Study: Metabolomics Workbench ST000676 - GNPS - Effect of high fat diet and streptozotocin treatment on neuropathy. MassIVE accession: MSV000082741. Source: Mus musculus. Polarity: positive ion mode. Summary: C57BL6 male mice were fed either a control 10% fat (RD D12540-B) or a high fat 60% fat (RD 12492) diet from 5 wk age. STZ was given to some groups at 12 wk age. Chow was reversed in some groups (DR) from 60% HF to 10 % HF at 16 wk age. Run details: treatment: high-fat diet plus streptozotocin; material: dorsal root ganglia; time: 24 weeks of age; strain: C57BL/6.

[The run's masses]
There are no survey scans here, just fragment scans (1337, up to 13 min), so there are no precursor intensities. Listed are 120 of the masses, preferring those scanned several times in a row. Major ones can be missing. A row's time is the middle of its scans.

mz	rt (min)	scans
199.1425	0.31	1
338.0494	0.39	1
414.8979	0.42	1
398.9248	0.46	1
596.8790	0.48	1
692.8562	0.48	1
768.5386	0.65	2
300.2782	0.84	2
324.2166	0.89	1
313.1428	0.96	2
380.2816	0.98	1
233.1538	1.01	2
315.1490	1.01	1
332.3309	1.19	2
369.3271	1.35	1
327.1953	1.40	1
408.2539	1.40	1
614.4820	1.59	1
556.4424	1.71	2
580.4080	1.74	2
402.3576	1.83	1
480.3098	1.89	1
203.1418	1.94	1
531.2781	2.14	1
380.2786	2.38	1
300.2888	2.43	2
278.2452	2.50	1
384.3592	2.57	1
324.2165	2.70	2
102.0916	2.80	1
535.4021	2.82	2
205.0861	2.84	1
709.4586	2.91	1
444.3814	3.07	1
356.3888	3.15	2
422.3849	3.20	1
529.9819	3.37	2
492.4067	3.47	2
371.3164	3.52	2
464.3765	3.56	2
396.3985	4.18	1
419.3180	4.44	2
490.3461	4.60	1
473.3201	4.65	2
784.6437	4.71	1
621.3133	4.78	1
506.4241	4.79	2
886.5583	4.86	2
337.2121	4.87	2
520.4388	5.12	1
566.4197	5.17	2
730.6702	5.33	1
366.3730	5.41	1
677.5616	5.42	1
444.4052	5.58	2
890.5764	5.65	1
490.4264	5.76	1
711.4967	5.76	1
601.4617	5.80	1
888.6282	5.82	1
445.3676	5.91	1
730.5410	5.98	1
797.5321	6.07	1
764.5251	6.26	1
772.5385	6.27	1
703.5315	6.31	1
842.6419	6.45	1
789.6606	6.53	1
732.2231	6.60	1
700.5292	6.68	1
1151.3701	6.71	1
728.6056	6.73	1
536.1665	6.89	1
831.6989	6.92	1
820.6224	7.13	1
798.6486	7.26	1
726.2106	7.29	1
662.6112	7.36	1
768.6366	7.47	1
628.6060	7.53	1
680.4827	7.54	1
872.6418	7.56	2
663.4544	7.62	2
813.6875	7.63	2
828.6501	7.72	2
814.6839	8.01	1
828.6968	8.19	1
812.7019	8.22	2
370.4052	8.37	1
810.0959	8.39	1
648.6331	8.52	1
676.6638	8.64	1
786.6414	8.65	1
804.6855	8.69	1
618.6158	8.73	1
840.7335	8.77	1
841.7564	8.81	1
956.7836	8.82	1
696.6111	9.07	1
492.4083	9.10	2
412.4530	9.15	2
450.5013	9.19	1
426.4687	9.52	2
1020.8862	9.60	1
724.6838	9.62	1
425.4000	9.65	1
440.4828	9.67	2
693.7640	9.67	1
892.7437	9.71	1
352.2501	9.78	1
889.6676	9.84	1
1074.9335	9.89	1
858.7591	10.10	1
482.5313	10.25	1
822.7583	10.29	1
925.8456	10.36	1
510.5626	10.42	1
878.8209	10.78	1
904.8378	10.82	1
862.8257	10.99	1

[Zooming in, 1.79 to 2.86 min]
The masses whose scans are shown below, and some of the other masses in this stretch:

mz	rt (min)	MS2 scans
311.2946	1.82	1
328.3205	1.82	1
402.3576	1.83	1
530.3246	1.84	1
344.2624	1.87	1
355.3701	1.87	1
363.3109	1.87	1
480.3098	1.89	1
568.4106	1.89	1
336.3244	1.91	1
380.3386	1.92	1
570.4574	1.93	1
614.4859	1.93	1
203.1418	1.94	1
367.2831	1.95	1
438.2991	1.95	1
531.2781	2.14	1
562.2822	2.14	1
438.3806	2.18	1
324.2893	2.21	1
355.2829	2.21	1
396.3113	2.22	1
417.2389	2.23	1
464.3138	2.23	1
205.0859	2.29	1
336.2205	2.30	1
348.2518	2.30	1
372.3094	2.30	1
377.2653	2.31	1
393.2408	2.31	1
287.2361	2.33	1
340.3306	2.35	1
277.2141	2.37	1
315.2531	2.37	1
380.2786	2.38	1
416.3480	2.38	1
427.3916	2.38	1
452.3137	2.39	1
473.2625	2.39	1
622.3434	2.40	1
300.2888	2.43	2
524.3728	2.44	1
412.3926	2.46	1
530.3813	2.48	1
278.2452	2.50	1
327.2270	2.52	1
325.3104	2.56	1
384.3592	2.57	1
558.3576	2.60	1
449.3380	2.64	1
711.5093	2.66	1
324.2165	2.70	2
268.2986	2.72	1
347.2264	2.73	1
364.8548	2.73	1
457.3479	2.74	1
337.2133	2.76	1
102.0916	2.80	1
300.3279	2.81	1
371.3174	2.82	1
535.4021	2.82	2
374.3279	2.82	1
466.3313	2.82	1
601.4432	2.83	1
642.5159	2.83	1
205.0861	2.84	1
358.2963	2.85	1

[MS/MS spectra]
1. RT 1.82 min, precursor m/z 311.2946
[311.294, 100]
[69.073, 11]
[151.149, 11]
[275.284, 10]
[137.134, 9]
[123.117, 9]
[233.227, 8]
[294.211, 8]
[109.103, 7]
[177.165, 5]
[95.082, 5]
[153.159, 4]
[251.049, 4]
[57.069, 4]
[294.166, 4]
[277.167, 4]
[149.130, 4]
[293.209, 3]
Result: Ion formula probably C20H39O2+.

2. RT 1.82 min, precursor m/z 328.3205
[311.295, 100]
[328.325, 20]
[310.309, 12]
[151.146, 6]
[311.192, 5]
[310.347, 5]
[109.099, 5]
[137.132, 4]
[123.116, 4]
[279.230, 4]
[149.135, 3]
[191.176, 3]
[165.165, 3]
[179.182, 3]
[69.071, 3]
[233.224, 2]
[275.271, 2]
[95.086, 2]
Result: Ion formula probably C20H42NO2+. Another ion of the same compound would help confirm this.
Assigned peaks: 311.295: C20H39O2+; 310.309: C20H40NO+; 137.132: C10H17+

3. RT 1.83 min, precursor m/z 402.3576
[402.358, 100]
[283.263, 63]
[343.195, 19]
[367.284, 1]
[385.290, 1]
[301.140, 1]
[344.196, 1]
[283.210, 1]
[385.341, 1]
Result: Ion formula probably C23H48NO4+. A better scan would help confirm this.
Assigned peaks: 402.358: C23H48NO4+ (precursor); 283.263: C18H35O2+

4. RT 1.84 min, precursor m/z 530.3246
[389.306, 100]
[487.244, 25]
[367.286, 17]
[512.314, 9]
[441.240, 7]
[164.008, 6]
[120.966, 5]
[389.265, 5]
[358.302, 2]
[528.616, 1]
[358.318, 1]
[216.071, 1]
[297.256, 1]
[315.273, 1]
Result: [M+H]+ of LPE 22:4, C27H48NO7P (rule-based lipid annotation).
Assigned peaks: 512.314: C27H47NO6P+; 441.240: C23H38O6P+; 389.306: C25H41O3+; 367.286: C22H39O4+

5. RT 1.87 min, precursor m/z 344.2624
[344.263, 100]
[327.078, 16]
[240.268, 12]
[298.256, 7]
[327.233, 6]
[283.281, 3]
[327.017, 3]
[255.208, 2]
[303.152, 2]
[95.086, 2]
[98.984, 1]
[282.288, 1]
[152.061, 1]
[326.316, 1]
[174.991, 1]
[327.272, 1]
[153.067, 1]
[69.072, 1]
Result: C19H38NO2S+; most likely C19H37NO2S as [M+H]+. No structure assigned.

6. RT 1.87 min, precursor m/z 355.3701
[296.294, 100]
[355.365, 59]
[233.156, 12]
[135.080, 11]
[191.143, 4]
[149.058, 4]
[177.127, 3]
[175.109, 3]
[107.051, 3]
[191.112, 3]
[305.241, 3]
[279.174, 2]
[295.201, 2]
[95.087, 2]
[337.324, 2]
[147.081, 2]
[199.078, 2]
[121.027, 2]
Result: C22H47N2O+; most likely C22H47N2O as [M]+. No structure assigned.
Candidates for C22H47N2O [M]+, with the chance of each: 3-(hexadecanoylamino)propyl-trimethylazanium, CCCCCCCCCCCCCCCC(=O)NCCC[N+](C)(C)C 39%; 2-[hexadecanoyl(methyl)amino]ethyl-trimethylazanium, CCCCCCCCCCCCCCCC(=O)N(C)CC[N+](C)(C)C 6%; CCCCCCCCCCCCCC(=O)NCC(C)(C)C[N+](C)(C)C 3%; something else 52%
Assigned peaks: 355.365: C22H47N2O+ (precursor); 296.294: C19H38NO+

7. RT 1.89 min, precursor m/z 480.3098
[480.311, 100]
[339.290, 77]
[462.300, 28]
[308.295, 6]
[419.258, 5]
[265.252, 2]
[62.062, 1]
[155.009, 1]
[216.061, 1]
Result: lysophosphatidylethanolamine; LPE 18:1; C23H46NO7P; [M+H]+.
Assigned peaks: 480.311: C23H47NO7P+ (precursor); 462.300: C23H45NO6P+; 419.258: C21H40O6P+; 339.290: C21H39O3+; 308.295: C20H38NO+

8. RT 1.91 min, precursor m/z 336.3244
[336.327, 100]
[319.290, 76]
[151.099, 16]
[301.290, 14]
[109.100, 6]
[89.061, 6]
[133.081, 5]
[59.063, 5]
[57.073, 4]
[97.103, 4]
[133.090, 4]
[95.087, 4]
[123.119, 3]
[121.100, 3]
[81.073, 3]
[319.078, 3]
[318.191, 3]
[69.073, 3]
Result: Ion formula probably C22H42NO+.

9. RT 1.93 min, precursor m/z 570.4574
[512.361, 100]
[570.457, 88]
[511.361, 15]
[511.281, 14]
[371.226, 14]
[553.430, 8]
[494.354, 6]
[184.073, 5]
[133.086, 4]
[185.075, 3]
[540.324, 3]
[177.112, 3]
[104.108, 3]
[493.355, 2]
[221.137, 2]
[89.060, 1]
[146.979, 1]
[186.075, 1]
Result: C29H64NO9+; most likely C29H60O9 as [M+NH4]+. No structure assigned.

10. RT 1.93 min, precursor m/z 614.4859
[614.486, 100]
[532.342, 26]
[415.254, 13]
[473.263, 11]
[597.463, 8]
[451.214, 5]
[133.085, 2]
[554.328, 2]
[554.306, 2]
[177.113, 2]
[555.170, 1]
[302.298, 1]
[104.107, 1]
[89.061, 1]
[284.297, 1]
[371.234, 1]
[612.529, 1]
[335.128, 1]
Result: Ion formula probably C31H68NO10+. A better scan would help confirm this.

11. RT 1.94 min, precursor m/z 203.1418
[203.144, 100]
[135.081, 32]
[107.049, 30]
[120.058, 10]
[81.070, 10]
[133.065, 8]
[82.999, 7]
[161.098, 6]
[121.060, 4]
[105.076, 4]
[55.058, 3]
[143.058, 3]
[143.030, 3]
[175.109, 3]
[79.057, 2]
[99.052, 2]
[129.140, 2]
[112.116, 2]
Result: Low-mass fragments fit 81.070 C6H9+. No formula scored well. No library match.

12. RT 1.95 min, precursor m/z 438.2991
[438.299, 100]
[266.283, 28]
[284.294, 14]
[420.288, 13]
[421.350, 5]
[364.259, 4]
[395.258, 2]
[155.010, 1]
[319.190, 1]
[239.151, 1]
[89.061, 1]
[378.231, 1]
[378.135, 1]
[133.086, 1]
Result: Level 3: C21H44NO6P | [M+H]+ | LPE O-16:1 or isomer.
Assigned peaks: 438.299: C21H45NO6P+ (precursor); 420.288: C21H43NO5P+; 364.259: C18H39NO4P+; 284.294: C18H38NO+; 266.283: C18H36N+; 155.010: C3H8O5P+

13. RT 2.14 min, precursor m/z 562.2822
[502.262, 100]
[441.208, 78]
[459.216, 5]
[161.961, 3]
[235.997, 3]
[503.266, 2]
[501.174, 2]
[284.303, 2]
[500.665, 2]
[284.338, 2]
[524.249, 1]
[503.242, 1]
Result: Neutral losses: C2H4O2 to 502.262. Candidate ion formulas, none certain: C33H40NO7+ 0.33. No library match.

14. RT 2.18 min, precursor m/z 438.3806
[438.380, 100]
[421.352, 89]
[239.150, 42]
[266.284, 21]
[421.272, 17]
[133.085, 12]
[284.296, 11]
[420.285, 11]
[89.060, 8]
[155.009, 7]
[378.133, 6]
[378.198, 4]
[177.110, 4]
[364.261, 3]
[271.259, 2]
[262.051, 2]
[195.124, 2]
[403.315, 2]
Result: C23H52NO6+; most likely C23H48O6 as [M+NH4]+. No structure assigned. Class: Organooxygen compounds.
Assigned peaks: 438.380: C23H52NO6+ (precursor); 421.352: C23H49O6+; 239.150: C10H23O6+

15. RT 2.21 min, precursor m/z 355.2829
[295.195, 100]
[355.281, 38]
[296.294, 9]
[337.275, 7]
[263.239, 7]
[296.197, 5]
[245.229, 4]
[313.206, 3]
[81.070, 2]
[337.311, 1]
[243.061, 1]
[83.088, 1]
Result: Ion formula probably C21H39O4+. A better scan would help confirm this. Much of the strong signal is not assigned to this ion.

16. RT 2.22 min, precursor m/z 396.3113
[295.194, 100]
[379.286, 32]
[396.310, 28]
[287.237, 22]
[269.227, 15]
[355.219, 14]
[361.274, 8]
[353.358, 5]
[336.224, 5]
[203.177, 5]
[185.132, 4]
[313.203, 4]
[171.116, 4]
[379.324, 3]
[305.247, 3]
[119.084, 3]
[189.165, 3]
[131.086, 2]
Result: The ion is C23H42NO4+.

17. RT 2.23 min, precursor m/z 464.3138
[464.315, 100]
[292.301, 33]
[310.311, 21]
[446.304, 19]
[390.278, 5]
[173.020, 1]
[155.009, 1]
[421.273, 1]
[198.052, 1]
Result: [M+H]+ of LPE O-18:2, C23H46NO6P.
Assigned peaks: 464.315: C23H47NO6P+ (precursor); 446.304: C23H45NO5P+; 390.278: C20H41NO4P+; 310.311: C20H40NO+; 292.301: C20H38N+

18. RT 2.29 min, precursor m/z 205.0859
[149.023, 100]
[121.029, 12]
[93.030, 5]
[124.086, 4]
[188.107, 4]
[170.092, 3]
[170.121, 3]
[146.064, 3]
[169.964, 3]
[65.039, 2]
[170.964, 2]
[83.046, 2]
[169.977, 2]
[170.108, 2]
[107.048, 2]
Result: [M+H-H2O]+ of C12H14O4; probably Monobutyl phthalate, CCCCOC(=O)c1ccccc1C(=O)O or a near isomer. Class: Benzene and substituted derivatives.
Candidates for C12H14O4 [M+H-H2O]+, with the chance of each: Monobutyl phthalate, CCCCOC(=O)c1ccccc1C(=O)O 38%; something else 62%
Assigned peaks: 149.023: C8H5O3+; 121.029: C7H5O2+

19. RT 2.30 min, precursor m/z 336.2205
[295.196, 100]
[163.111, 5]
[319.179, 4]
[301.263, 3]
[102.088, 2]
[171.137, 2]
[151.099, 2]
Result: Candidate ion formulas, none certain: C16H34NO4S+ 0.48. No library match.

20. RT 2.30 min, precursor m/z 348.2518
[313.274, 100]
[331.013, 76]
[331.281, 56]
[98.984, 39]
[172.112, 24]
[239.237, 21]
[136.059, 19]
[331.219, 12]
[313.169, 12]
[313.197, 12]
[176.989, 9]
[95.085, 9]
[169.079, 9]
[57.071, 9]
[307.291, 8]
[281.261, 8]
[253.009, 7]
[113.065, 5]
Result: Low-mass fragments fit 172.112 C12H14N+, 95.085 C7H11+. No formula scored well. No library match.

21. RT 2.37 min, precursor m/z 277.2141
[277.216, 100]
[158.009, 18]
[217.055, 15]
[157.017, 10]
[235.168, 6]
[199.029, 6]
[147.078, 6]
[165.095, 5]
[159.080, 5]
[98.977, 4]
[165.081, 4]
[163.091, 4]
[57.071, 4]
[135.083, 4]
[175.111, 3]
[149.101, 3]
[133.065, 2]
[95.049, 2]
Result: Ion formula probably C16H30NaO2+. Another ion of the same compound would help confirm this.

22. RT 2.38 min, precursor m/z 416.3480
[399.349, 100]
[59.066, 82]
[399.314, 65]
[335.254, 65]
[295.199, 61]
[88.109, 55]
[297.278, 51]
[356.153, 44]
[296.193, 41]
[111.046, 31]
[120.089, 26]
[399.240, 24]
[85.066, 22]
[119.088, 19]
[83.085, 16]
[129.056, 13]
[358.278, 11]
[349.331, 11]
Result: Low-mass fragments fit 85.066 C5H9O+, 83.085 C6H11+. No formula scored well. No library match.

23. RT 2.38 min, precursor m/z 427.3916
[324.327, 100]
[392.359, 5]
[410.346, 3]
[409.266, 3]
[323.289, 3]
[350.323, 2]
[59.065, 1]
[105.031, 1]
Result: Candidate ion formulas, none certain: C25H51N2O3+ 0.24. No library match.

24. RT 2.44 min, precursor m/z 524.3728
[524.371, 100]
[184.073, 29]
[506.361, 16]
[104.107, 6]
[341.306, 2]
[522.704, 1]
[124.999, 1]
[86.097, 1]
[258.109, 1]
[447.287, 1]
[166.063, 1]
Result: LPC 18:0, C26H54NO7P, [M+H]+; lysophosphatidylcholine by its class-specific fragments.
Assigned peaks: 524.371: C26H55NO7P+ (precursor); 506.361: C26H53NO6P+; 341.306: C21H41O3+; 184.073: C5H15NO4P+; 124.999: C2H6O4P+; 104.107: C5H14NO+

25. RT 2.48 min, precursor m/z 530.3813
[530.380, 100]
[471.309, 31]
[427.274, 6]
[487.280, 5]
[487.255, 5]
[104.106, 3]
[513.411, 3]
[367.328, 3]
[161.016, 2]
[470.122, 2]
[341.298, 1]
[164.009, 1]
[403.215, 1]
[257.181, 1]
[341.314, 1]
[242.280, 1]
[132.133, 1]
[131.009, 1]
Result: Neutral losses: C3H9N to 471.309. Low-mass fragments fit 104.106 C5H14NO+. No formula scored well. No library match.

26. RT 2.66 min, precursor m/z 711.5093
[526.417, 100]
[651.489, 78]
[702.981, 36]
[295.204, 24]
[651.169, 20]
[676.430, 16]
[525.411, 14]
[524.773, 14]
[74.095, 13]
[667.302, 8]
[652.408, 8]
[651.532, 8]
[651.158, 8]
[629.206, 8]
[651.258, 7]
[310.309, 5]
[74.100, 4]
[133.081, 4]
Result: Neutral losses: C2H4O2 to 651.489. Low-mass fragments fit 74.095 C4H12N+. No formula scored well. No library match.

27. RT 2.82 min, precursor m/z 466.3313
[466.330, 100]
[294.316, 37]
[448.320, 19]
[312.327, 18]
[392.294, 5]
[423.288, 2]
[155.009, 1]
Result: C23H49NO6P+; most likely C23H48NO6P as [M+H]+. No structure assigned. Class: Glycerophospholipids.
Assigned peaks: 466.330: C23H49NO6P+ (precursor); 448.320: C23H47NO5P+; 423.288: C21H44O6P+; 392.294: C20H43NO4P+; 312.327: C20H42NO+; 294.316: C20H40N+

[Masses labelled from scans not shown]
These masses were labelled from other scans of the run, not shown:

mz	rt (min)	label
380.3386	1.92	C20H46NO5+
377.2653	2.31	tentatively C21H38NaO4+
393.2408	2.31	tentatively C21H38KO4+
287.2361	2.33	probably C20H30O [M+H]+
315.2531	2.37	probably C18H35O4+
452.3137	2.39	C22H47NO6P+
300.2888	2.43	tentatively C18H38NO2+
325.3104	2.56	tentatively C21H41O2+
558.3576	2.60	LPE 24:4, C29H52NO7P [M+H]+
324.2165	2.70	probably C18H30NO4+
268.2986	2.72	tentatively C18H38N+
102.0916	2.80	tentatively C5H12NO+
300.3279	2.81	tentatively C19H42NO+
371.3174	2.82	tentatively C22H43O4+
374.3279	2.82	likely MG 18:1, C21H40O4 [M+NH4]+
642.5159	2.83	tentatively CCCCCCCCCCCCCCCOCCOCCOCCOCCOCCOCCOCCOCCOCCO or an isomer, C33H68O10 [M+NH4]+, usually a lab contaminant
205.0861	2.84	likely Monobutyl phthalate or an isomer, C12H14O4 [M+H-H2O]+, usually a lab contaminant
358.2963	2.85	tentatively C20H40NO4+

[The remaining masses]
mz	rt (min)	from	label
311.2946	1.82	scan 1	tentatively C20H39O2+
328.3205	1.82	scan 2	tentatively C20H42NO2+
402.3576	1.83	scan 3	tentatively C23H48NO4+
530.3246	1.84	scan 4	LPE 22:4, C27H48NO7P [M+H]+
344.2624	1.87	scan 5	probably C19H37NO2S [M+H]+
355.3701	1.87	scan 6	probably C22H47N2O [M]+
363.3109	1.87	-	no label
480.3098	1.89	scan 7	LPE 18:1, C23H46NO7P [M+H]+
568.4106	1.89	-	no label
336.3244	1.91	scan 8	tentatively C22H42NO+
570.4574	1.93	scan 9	probably C29H60O9 [M+NH4]+
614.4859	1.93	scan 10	tentatively C31H68NO10+
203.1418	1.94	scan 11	no label
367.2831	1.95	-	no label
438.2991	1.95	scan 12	tentatively LPE O-16:1 or an isomer, C21H44NO6P [M+H]+
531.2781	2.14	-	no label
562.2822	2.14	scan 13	no label
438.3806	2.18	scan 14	probably C23H48O6 [M+NH4]+
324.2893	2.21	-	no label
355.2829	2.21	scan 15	tentatively C21H39O4+ (the spectrum may be mixed)
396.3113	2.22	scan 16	probably C23H42NO4+
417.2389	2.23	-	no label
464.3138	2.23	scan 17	LPE O-18:2, C23H46NO6P [M+H]+
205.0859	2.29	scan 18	likely Monobutyl phthalate or an isomer, C12H14O4 [M+H-H2O]+, usually a lab contaminant
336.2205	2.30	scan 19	no label
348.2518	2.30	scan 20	no label
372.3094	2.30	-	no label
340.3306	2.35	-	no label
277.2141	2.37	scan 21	tentatively C16H30NaO2+
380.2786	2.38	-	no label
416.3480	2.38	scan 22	no label
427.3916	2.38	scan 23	no label
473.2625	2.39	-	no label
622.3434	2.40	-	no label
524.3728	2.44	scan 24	LPC 18:0, C26H54NO7P [M+H]+
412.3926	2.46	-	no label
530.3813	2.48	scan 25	no label
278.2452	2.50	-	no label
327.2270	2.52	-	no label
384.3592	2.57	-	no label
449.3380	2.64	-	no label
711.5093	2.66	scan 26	no label
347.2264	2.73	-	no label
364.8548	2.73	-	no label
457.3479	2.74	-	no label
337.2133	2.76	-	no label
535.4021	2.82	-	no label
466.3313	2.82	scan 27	probably C23H48NO6P [M+H]+
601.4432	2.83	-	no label